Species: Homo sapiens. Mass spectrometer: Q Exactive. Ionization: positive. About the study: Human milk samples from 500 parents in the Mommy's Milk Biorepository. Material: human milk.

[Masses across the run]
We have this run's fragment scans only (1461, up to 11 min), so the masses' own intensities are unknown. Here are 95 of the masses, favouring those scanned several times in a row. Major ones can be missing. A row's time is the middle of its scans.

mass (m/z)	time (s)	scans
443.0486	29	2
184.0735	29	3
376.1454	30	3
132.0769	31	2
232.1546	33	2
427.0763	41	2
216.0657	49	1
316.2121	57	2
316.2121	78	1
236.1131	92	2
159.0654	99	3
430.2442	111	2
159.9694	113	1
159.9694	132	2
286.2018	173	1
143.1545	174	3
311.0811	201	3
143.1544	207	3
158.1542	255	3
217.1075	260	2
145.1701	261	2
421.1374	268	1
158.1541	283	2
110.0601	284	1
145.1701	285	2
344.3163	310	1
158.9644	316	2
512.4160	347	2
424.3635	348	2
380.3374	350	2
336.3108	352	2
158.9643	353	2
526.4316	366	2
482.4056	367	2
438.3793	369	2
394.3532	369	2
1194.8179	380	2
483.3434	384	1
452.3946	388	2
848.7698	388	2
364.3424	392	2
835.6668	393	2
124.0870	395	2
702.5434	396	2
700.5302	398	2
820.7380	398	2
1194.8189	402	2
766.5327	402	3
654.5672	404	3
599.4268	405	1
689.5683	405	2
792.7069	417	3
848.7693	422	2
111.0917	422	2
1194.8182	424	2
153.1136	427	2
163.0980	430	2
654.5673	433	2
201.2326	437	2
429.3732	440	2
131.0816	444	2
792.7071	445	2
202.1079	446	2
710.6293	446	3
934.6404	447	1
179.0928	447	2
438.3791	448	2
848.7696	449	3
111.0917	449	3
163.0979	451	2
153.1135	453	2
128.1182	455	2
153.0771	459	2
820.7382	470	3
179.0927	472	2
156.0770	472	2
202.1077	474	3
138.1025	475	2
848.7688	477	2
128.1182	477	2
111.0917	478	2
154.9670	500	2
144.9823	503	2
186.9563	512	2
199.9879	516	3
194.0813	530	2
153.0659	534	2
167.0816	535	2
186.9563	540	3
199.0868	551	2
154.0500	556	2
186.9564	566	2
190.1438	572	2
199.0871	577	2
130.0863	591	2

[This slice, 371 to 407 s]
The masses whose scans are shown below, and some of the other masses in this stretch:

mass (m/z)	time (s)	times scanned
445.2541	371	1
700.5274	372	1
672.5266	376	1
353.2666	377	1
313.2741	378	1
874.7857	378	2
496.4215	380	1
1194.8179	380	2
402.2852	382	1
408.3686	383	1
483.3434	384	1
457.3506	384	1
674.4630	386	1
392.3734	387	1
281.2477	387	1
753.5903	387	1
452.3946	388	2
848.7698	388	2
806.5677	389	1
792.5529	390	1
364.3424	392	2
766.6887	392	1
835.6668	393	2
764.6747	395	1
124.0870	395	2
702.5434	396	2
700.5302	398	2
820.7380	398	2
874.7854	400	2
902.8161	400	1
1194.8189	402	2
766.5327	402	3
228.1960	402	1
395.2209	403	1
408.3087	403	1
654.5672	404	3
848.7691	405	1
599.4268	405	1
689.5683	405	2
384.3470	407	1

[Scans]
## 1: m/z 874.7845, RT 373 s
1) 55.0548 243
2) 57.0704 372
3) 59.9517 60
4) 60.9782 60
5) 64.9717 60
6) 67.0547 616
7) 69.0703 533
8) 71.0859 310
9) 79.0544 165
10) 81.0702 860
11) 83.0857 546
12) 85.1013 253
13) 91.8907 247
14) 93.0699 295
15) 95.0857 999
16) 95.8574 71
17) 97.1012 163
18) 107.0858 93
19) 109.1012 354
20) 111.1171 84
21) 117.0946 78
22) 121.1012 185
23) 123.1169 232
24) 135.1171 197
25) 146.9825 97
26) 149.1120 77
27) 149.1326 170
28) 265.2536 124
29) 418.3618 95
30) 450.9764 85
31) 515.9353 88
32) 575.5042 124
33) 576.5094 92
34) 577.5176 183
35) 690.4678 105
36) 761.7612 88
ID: Ion formula probably C55H104NO6+.
Peak formulas, by exact mass:
  575.5042 C37H67O4+
  265.2536 C18H33O+
  149.1326 C11H17+
  135.1171 C10H15+
  123.1169 C9H15+
  121.1012 C9H13+
  111.1171 C8H15+
  109.1012 C8H13+
  107.0858 C8H11+
  97.1012 C7H13+
  95.0857 C7H11+
  93.0699 C7H9+
  85.1013 C6H13+
  83.0857 C6H11+
  81.0702 C6H9+
  79.0544 C6H7+
  71.0859 C5H11+
  69.0703 C5H9+
  67.0547 C5H7+
  57.0704 C4H9+
  55.0548 C4H7+

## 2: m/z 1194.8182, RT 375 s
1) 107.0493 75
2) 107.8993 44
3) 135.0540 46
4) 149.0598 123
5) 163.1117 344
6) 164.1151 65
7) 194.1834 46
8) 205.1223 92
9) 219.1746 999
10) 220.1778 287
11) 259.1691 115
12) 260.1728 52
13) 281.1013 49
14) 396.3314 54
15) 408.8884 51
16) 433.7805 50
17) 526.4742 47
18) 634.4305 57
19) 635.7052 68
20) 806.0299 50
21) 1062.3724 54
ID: [M+NH4]+ of C73H108O12; best candidate, uncertain: Antioxidant 1010, CC(C)(C)c1cc(CCC(=O)OCC(COC(=O)CCc2cc(C(C)(C)C)c(O)c(C(C)(C)C)c2)(COC(=O)CCc2cc(C(C)(C)C)c(O)c(C(C)(C)C)c2)COC(=O)CCc2cc(C(C)(C)C)c(O)c(C(C)(C)C)c2)cc(C(C)(C)C)c1O. (p = 0.63). Class: Carboxylic acids and derivatives. This scan alone may not settle the call.
Peak formulas, by exact mass:
  259.1691 C17H23O2+
  219.1746 C15H23O+
  205.1223 C13H17O2+
  163.1117 C11H15O+
  149.0598 C9H9O2+
  107.0493 C7H7O+
Possible structures for C73H108O12 [M+NH4]+ (probability):
  0.63 Antioxidant 1010, CC(C)(C)c1cc(CCC(=O)OCC(COC(=O)CCc2cc(C(C)(C)C)c(O)c(C(C)(C)C)c2)(COC(=O)CCc2cc(C(C)(C)C)c(O)c(C(C)(C)C)c2)COC(=O)CCc2cc(C(C)(C)C)c(O)c(C(C)(C)C)c2)cc(C(C)(C)C)c1O
  0.37 none of these

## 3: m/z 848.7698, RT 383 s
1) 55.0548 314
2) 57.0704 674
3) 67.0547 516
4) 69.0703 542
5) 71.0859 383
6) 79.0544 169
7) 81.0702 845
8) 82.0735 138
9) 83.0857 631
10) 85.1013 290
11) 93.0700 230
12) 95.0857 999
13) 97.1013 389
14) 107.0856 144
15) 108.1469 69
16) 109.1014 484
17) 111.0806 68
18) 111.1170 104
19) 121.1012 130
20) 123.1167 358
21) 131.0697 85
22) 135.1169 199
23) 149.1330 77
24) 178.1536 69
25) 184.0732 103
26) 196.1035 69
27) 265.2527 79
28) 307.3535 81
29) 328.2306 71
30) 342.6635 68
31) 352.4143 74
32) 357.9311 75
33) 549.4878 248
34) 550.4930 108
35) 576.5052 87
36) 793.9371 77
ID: Ion formula probably C53H102NO6+.
Peak formulas, by exact mass:
  549.4878 C35H65O4+
  265.2527 C18H33O+
  149.1330 C11H17+
  135.1169 C10H15+
  131.0697 C6H11O3+
  123.1167 C9H15+
  121.1012 C9H13+
  111.1170 C8H15+
  111.0806 C7H11O+
  109.1014 C8H13+
  107.0856 C8H11+
  97.1013 C7H13+
  95.0857 C7H11+
  93.0700 C7H9+
  85.1013 C6H13+
  83.0857 C6H11+
  81.0702 C6H9+
  79.0544 C6H7+
  71.0859 C5H11+
  69.0703 C5H9+
  67.0547 C5H7+
  57.0704 C4H9+
  55.0548 C4H7+

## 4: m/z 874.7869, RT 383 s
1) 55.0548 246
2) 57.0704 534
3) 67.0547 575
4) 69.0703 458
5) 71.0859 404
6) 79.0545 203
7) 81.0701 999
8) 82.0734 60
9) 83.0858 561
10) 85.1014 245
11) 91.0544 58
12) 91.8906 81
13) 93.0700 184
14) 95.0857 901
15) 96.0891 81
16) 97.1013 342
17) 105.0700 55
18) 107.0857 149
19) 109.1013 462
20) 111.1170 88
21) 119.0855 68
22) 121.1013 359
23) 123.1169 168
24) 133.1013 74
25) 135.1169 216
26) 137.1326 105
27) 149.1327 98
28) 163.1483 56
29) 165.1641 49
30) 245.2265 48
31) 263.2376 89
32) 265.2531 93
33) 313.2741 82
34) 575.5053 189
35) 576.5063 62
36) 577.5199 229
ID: Ion formula probably C55H104NO6+.
Peak formulas, by exact mass:
  577.5199 C37H69O4+
  575.5053 C37H67O4+
  313.2741 C19H37O3+
  265.2531 C18H33O+
  263.2376 C18H31O+
  245.2265 C18H29+
  165.1641 C12H21+
  163.1483 C12H19+
  149.1327 C11H17+
  137.1326 C10H17+
  135.1169 C10H15+
  133.1013 C10H13+
  123.1169 C9H15+
  121.1013 C9H13+
  119.0855 C9H11+
  111.1170 C8H15+
  109.1013 C8H13+
  107.0857 C8H11+
  105.0700 C8H9+
  97.1013 C7H13+
  95.0857 C7H11+
  93.0700 C7H9+
  91.0544 C7H7+
  85.1014 C6H13+
  83.0858 C6H11+
  81.0701 C6H9+
  79.0545 C6H7+
  71.0859 C5H11+
  69.0703 C5H9+
  67.0547 C5H7+
  57.0704 C4H9+
  55.0548 C4H7+

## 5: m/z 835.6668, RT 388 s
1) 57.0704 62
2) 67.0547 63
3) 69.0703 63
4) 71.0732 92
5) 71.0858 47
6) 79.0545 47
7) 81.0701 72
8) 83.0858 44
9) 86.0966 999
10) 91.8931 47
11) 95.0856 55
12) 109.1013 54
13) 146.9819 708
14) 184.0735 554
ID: Ion formula probably C47H93N2NaO6P+. (p = 0.65).
Peak formulas, by exact mass:
  146.9819 C2H5NaO4P+
  109.1013 C8H13+
  95.0856 C7H11+
  86.0966 C5H12N+
  83.0858 C6H11+
  81.0701 C6H9+
  79.0545 C6H7+
  71.0858 C5H11+
  69.0703 C5H9+
  67.0547 C5H7+
  57.0704 C4H9+

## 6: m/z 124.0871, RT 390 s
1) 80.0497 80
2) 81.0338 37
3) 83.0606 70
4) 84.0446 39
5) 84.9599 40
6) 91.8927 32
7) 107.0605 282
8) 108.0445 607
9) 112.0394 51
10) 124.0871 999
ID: Likely formula C6H9N3 ([M+H]+, ion C6H10N3+).

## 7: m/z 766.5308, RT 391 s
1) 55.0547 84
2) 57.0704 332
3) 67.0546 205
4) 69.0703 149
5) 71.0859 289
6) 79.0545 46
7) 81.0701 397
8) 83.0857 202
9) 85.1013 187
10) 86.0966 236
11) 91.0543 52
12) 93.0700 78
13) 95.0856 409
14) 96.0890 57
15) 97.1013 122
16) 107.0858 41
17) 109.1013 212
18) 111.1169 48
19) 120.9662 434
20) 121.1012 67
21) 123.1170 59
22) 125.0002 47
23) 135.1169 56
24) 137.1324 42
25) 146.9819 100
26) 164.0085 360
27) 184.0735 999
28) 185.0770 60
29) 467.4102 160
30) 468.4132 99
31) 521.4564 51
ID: Fragments with one fitting formula: 135.1169 C10H15+, 123.1170 C9H15+, 121.1012 C9H13+, 109.1013 C8H13+, 97.1013 C7H13+, 95.0856 C7H11+, 93.0700 C7H9+, 91.0543 C7H7+, 86.0966 C5H12N+, 85.1013 C6H13+, 83.0857 C6H11+, 81.0701 C6H9+, 71.0859 C5H11+, 69.0703 C5H9+, 67.0546 C5H7+, 57.0704 C4H9+, 55.0547 C4H7+. No confident formula. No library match.

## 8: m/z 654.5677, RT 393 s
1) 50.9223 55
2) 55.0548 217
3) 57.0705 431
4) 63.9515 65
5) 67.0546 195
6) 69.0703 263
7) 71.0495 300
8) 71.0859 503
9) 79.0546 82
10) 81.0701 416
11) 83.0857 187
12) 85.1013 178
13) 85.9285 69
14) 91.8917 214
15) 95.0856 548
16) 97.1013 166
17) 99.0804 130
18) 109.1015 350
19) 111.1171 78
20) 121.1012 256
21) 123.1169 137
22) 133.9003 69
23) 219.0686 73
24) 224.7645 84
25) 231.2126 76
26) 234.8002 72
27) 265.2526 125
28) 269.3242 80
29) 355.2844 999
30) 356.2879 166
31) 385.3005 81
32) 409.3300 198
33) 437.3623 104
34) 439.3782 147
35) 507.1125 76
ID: Ion formula probably C39H76NO6+.
Peak formulas, by exact mass:
  439.3782 C27H51O4+
  437.3623 C27H49O4+
  355.2844 C21H39O4+
  265.2526 C18H33O+
  123.1169 C9H15+
  121.1012 C9H13+
  111.1171 C8H15+
  109.1015 C8H13+
  99.0804 C6H11O+
  97.1013 C7H13+
  95.0856 C7H11+
  85.1013 C6H13+
  83.0857 C6H11+
  81.0701 C6H9+
  79.0546 C6H7+
  71.0859 C5H11+
  71.0495 C4H7O+
  69.0703 C5H9+
  67.0546 C5H7+
  57.0705 C4H9+
  55.0548 C4H7+

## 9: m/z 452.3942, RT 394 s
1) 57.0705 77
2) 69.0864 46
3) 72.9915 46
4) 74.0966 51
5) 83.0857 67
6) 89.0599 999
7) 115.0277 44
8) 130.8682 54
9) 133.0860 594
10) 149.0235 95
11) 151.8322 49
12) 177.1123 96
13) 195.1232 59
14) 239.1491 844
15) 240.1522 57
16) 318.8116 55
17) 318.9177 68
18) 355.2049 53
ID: Likely CCCCCCCCCCCCCCOCCOCCOCCOCCOCCO or a close isomer (C24H50O6, [M+NH4]+). (p = 0.73). Class: Organooxygen compounds.
Peak formulas, by exact mass:
  239.1491 C10H23O6+
  195.1232 C8H19O5+
  83.0857 C6H11+
  72.9915 C2HO3+
  57.0705 C4H9+

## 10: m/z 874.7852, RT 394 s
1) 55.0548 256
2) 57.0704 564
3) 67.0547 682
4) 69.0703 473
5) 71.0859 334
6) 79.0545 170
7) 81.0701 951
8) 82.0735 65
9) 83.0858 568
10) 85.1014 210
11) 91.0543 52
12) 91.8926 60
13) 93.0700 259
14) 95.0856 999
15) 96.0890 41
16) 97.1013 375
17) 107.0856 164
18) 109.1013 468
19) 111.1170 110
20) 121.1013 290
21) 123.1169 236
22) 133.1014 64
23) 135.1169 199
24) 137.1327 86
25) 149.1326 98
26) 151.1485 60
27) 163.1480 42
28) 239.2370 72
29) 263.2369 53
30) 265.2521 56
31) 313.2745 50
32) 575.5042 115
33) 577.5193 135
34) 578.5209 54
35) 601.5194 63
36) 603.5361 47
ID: Ion formula probably C55H104NO6+.
Peak formulas, by exact mass:
  603.5361 C39H71O4+
  601.5194 C39H69O4+
  577.5193 C37H69O4+
  575.5042 C37H67O4+
  313.2745 C19H37O3+
  265.2521 C18H33O+
  263.2369 C18H31O+
  239.2370 C16H31O+
  163.1480 C12H19+
  151.1485 C11H19+
  149.1326 C11H17+
  137.1327 C10H17+
  135.1169 C10H15+
  133.1014 C10H13+
  123.1169 C9H15+
  121.1013 C9H13+
  111.1170 C8H15+
  109.1013 C8H13+
  107.0856 C8H11+
  97.1013 C7H13+
  95.0856 C7H11+
  93.0700 C7H9+
  91.0543 C7H7+
  85.1014 C6H13+
  83.0858 C6H11+
  81.0701 C6H9+
  79.0545 C6H7+
  71.0859 C5H11+
  69.0703 C5H9+
  67.0547 C5H7+
  57.0704 C4H9+
  55.0548 C4H7+

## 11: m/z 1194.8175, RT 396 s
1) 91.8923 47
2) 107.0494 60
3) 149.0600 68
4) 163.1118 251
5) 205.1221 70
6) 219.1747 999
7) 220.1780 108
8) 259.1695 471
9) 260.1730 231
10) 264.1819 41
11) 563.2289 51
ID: [M+NH4]+ of C73H108O12, probably Antioxidant 1010, CC(C)(C)c1cc(CCC(=O)OCC(COC(=O)CCc2cc(C(C)(C)C)c(O)c(C(C)(C)C)c2)(COC(=O)CCc2cc(C(C)(C)C)c(O)c(C(C)(C)C)c2)COC(=O)CCc2cc(C(C)(C)C)c(O)c(C(C)(C)C)c2)cc(C(C)(C)C)c1O. (p = 0.71).
Peak formulas, by exact mass:
  264.1819 C12H26NO5+
  259.1695 C17H23O2+
  219.1747 C15H23O+
  205.1221 C13H17O2+
  163.1118 C11H15O+
  149.0600 C9H9O2+
  107.0494 C7H7O+ hydroxybenzyl
Possible structures for C73H108O12 [M+NH4]+ (probability):
  0.71 Antioxidant 1010, CC(C)(C)c1cc(CCC(=O)OCC(COC(=O)CCc2cc(C(C)(C)C)c(O)c(C(C)(C)C)c2)(COC(=O)CCc2cc(C(C)(C)C)c(O)c(C(C)(C)C)c2)COC(=O)CCc2cc(C(C)(C)C)c(O)c(C(C)(C)C)c2)cc(C(C)(C)C)c1O
  0.29 none of these

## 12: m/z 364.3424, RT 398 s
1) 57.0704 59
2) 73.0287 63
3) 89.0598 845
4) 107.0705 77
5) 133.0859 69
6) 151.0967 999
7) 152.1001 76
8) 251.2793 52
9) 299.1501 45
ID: Tentatively 2-[2-(2-tetradecoxyethoxy)ethoxy]ethanol, CCCCCCCCCCCCCCOCCOCCOCCO or a related isomer (C20H42O4, [M+NH4]+). (p = 0.70). Class: Organooxygen compounds.
Peak formulas, by exact mass:
  151.0967 C6H15O4+
  107.0705 C4H11O3+
  73.0287 C3H5O2+
  57.0704 C4H9+

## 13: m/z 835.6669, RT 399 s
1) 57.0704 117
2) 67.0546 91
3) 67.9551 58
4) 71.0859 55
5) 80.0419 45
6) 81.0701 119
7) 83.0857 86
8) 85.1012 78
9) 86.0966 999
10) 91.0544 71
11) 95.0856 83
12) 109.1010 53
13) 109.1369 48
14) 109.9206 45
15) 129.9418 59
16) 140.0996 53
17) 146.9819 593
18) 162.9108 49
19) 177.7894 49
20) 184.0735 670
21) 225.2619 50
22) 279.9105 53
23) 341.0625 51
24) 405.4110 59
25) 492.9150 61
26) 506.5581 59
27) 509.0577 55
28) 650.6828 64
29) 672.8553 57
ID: Ion formula probably C47H93N2NaO6P+. (p = 0.65).
Peak formulas, by exact mass:
  650.6828 C43H88NO2+
  146.9819 C2H5NaO4P+
  109.1010 C8H13+
  95.0856 C7H11+
  91.0544 C7H7+
  86.0966 C5H12N+
  85.1012 C6H13+
  83.0857 C6H11+
  81.0701 C6H9+
  71.0859 C5H11+
  67.0546 C5H7+
  57.0704 C4H9+

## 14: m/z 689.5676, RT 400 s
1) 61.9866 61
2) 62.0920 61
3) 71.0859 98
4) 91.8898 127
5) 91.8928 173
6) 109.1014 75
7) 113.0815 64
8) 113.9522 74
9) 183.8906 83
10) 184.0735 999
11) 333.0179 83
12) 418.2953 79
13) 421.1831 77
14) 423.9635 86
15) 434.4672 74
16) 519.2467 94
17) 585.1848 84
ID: Fragments with one fitting formula: 109.1014 C8H13+, 71.0859 C5H11+. No confident formula. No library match.

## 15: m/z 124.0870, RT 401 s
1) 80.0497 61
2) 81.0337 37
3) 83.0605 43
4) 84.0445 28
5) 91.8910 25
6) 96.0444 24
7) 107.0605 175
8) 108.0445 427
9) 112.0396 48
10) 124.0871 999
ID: Likely formula C6H9N3 ([M+H]+, ion C6H10N3+).

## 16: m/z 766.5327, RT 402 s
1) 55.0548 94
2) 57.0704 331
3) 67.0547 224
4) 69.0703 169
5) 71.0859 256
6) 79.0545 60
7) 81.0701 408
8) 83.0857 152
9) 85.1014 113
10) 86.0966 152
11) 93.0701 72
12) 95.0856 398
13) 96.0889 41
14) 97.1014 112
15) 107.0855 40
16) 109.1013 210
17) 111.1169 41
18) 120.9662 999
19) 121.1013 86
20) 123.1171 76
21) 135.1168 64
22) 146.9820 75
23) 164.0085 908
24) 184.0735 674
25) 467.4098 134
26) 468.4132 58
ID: Fragments with one fitting formula: 135.1168 C10H15+, 123.1171 C9H15+, 121.1013 C9H13+, 109.1013 C8H13+, 97.1014 C7H13+, 95.0856 C7H11+, 93.0701 C7H9+, 86.0966 C5H12N+, 85.1014 C6H13+, 83.0857 C6H11+, 81.0701 C6H9+, 79.0545 C6H7+, 71.0859 C5H11+, 69.0703 C5H9+, 67.0547 C5H7+, 57.0704 C4H9+. No confident formula. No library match.

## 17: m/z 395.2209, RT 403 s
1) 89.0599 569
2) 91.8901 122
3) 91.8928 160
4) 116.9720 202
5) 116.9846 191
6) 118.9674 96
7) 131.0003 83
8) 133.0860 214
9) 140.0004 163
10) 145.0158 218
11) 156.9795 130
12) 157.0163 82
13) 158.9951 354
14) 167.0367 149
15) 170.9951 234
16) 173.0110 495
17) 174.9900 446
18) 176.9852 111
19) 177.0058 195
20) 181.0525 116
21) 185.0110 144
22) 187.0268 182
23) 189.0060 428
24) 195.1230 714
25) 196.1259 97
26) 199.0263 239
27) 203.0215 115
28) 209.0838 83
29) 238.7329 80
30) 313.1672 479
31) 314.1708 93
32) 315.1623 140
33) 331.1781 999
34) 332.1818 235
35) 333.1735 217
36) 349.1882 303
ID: Fragments with one fitting formula: 133.0860 C6H13O3+, 89.0599 C4H9O2+. Commonly read as 133.0860 (polyethylene glycol unit), 89.0599 (polyethylene glycol unit), though other structures fit. No confident formula. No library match.

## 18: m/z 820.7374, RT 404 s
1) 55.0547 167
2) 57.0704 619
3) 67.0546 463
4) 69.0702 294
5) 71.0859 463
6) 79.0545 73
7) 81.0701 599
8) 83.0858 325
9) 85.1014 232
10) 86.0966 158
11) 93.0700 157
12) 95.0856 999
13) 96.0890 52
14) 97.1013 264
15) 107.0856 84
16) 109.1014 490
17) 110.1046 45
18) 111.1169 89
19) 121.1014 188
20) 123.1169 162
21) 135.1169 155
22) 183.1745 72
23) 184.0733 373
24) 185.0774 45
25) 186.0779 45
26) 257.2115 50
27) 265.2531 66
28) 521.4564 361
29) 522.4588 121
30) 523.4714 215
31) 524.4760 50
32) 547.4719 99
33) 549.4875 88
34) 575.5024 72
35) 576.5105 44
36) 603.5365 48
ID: Fragments with one fitting formula: 135.1169 C10H15+, 123.1169 C9H15+, 121.1014 C9H13+, 111.1169 C8H15+, 109.1014 C8H13+, 107.0856 C8H11+, 97.1013 C7H13+, 95.0856 C7H11+, 93.0700 C7H9+, 86.0966 C5H12N+, 85.1014 C6H13+, 83.0858 C6H11+, 81.0701 C6H9+, 79.0545 C6H7+, 71.0859 C5H11+, 69.0702 C5H9+, 67.0546 C5H7+, 57.0704 C4H9+, 55.0547 C4H7+. No confident formula. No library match.

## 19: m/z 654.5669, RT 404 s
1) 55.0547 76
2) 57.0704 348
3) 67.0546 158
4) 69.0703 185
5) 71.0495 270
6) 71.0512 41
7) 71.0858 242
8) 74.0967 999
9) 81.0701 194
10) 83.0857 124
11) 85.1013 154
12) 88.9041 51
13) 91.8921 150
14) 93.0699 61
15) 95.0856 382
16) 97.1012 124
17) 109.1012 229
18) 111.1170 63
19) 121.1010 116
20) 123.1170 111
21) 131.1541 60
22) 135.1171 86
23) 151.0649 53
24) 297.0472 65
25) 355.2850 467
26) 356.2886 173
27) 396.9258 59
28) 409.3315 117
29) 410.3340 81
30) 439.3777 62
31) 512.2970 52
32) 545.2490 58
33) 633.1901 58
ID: Ion formula probably C39H76NO6+. (p = 0.77).
Peak formulas, by exact mass:
  439.3777 C27H51O4+
  409.3315 C25H45O4+
  355.2850 C21H39O4+
  135.1171 C10H15+
  123.1170 C9H15+
  121.1010 C9H13+
  111.1170 C8H15+
  109.1012 C8H13+
  97.1012 C7H13+
  95.0856 C7H11+
  93.0699 C7H9+
  85.1013 C6H13+
  83.0857 C6H11+
  81.0701 C6H9+
  71.0858 C5H11+
  71.0495 C4H7O+
  69.0703 C5H9+
  67.0546 C5H7+
  57.0704 C4H9+
  55.0547 C4H7+

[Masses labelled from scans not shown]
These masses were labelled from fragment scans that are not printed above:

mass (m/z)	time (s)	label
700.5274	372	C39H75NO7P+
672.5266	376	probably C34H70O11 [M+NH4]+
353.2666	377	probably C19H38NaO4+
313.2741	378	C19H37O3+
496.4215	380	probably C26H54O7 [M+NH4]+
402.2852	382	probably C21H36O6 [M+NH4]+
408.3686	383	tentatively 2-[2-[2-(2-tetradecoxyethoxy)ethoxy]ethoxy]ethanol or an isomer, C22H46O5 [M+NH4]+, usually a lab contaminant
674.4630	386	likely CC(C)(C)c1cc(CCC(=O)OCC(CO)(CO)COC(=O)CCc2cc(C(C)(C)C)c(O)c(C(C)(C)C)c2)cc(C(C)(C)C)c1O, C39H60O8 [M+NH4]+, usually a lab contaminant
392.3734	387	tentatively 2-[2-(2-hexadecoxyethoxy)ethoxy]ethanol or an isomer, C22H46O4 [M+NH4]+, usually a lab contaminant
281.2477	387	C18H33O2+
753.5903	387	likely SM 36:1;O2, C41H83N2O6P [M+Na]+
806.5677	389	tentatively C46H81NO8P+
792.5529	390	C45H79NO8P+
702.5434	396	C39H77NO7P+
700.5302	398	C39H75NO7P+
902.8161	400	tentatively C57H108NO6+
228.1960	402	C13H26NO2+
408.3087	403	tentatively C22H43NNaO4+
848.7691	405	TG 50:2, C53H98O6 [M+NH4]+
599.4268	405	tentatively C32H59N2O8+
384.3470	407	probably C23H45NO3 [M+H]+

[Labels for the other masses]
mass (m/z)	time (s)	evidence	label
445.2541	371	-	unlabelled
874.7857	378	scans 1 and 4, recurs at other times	tentatively C55H104NO6+ (perhaps background, or a peak's tail)
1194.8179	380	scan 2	tentatively Antioxidant 1010, C73H108O12 [M+NH4]+, usually a lab contaminant
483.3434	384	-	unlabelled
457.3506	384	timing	probably [M+Na]+ of the molecule that gives 452.3946 (likely CCCCCCCCCCCCCCOCCOCCOCCOCCOCCO or an isomer), usually a lab contaminant
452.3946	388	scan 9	likely CCCCCCCCCCCCCCOCCOCCOCCOCCOCCO or an isomer, C24H50O6 [M+NH4]+, usually a lab contaminant
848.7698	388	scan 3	tentatively C53H102NO6+
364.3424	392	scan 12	tentatively 2-[2-(2-tetradecoxyethoxy)ethoxy]ethanol or an isomer, C20H42O4 [M+NH4]+, usually a lab contaminant
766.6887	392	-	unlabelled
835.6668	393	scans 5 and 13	tentatively C47H93N2NaO6P+
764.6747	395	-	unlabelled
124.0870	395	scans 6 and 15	probably C6H9N3 [M+H]+
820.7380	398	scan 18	unlabelled
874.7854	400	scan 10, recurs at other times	tentatively C55H104NO6+ (perhaps background, or a peak's tail)
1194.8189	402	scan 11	likely Antioxidant 1010, C73H108O12 [M+NH4]+, usually a lab contaminant
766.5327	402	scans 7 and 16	unlabelled
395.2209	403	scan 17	unlabelled
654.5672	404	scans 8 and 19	tentatively C39H76NO6+
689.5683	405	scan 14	unlabelled

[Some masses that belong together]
- At 388 s, 2 masses probably come from one molecule, likely CCCCCCCCCCCCCCOCCOCCOCCOCCOCCO or an isomer (C24H50O6), usually a lab contaminant: 452.3946 [M+NH4]+ and 457.3506 [M+Na]+.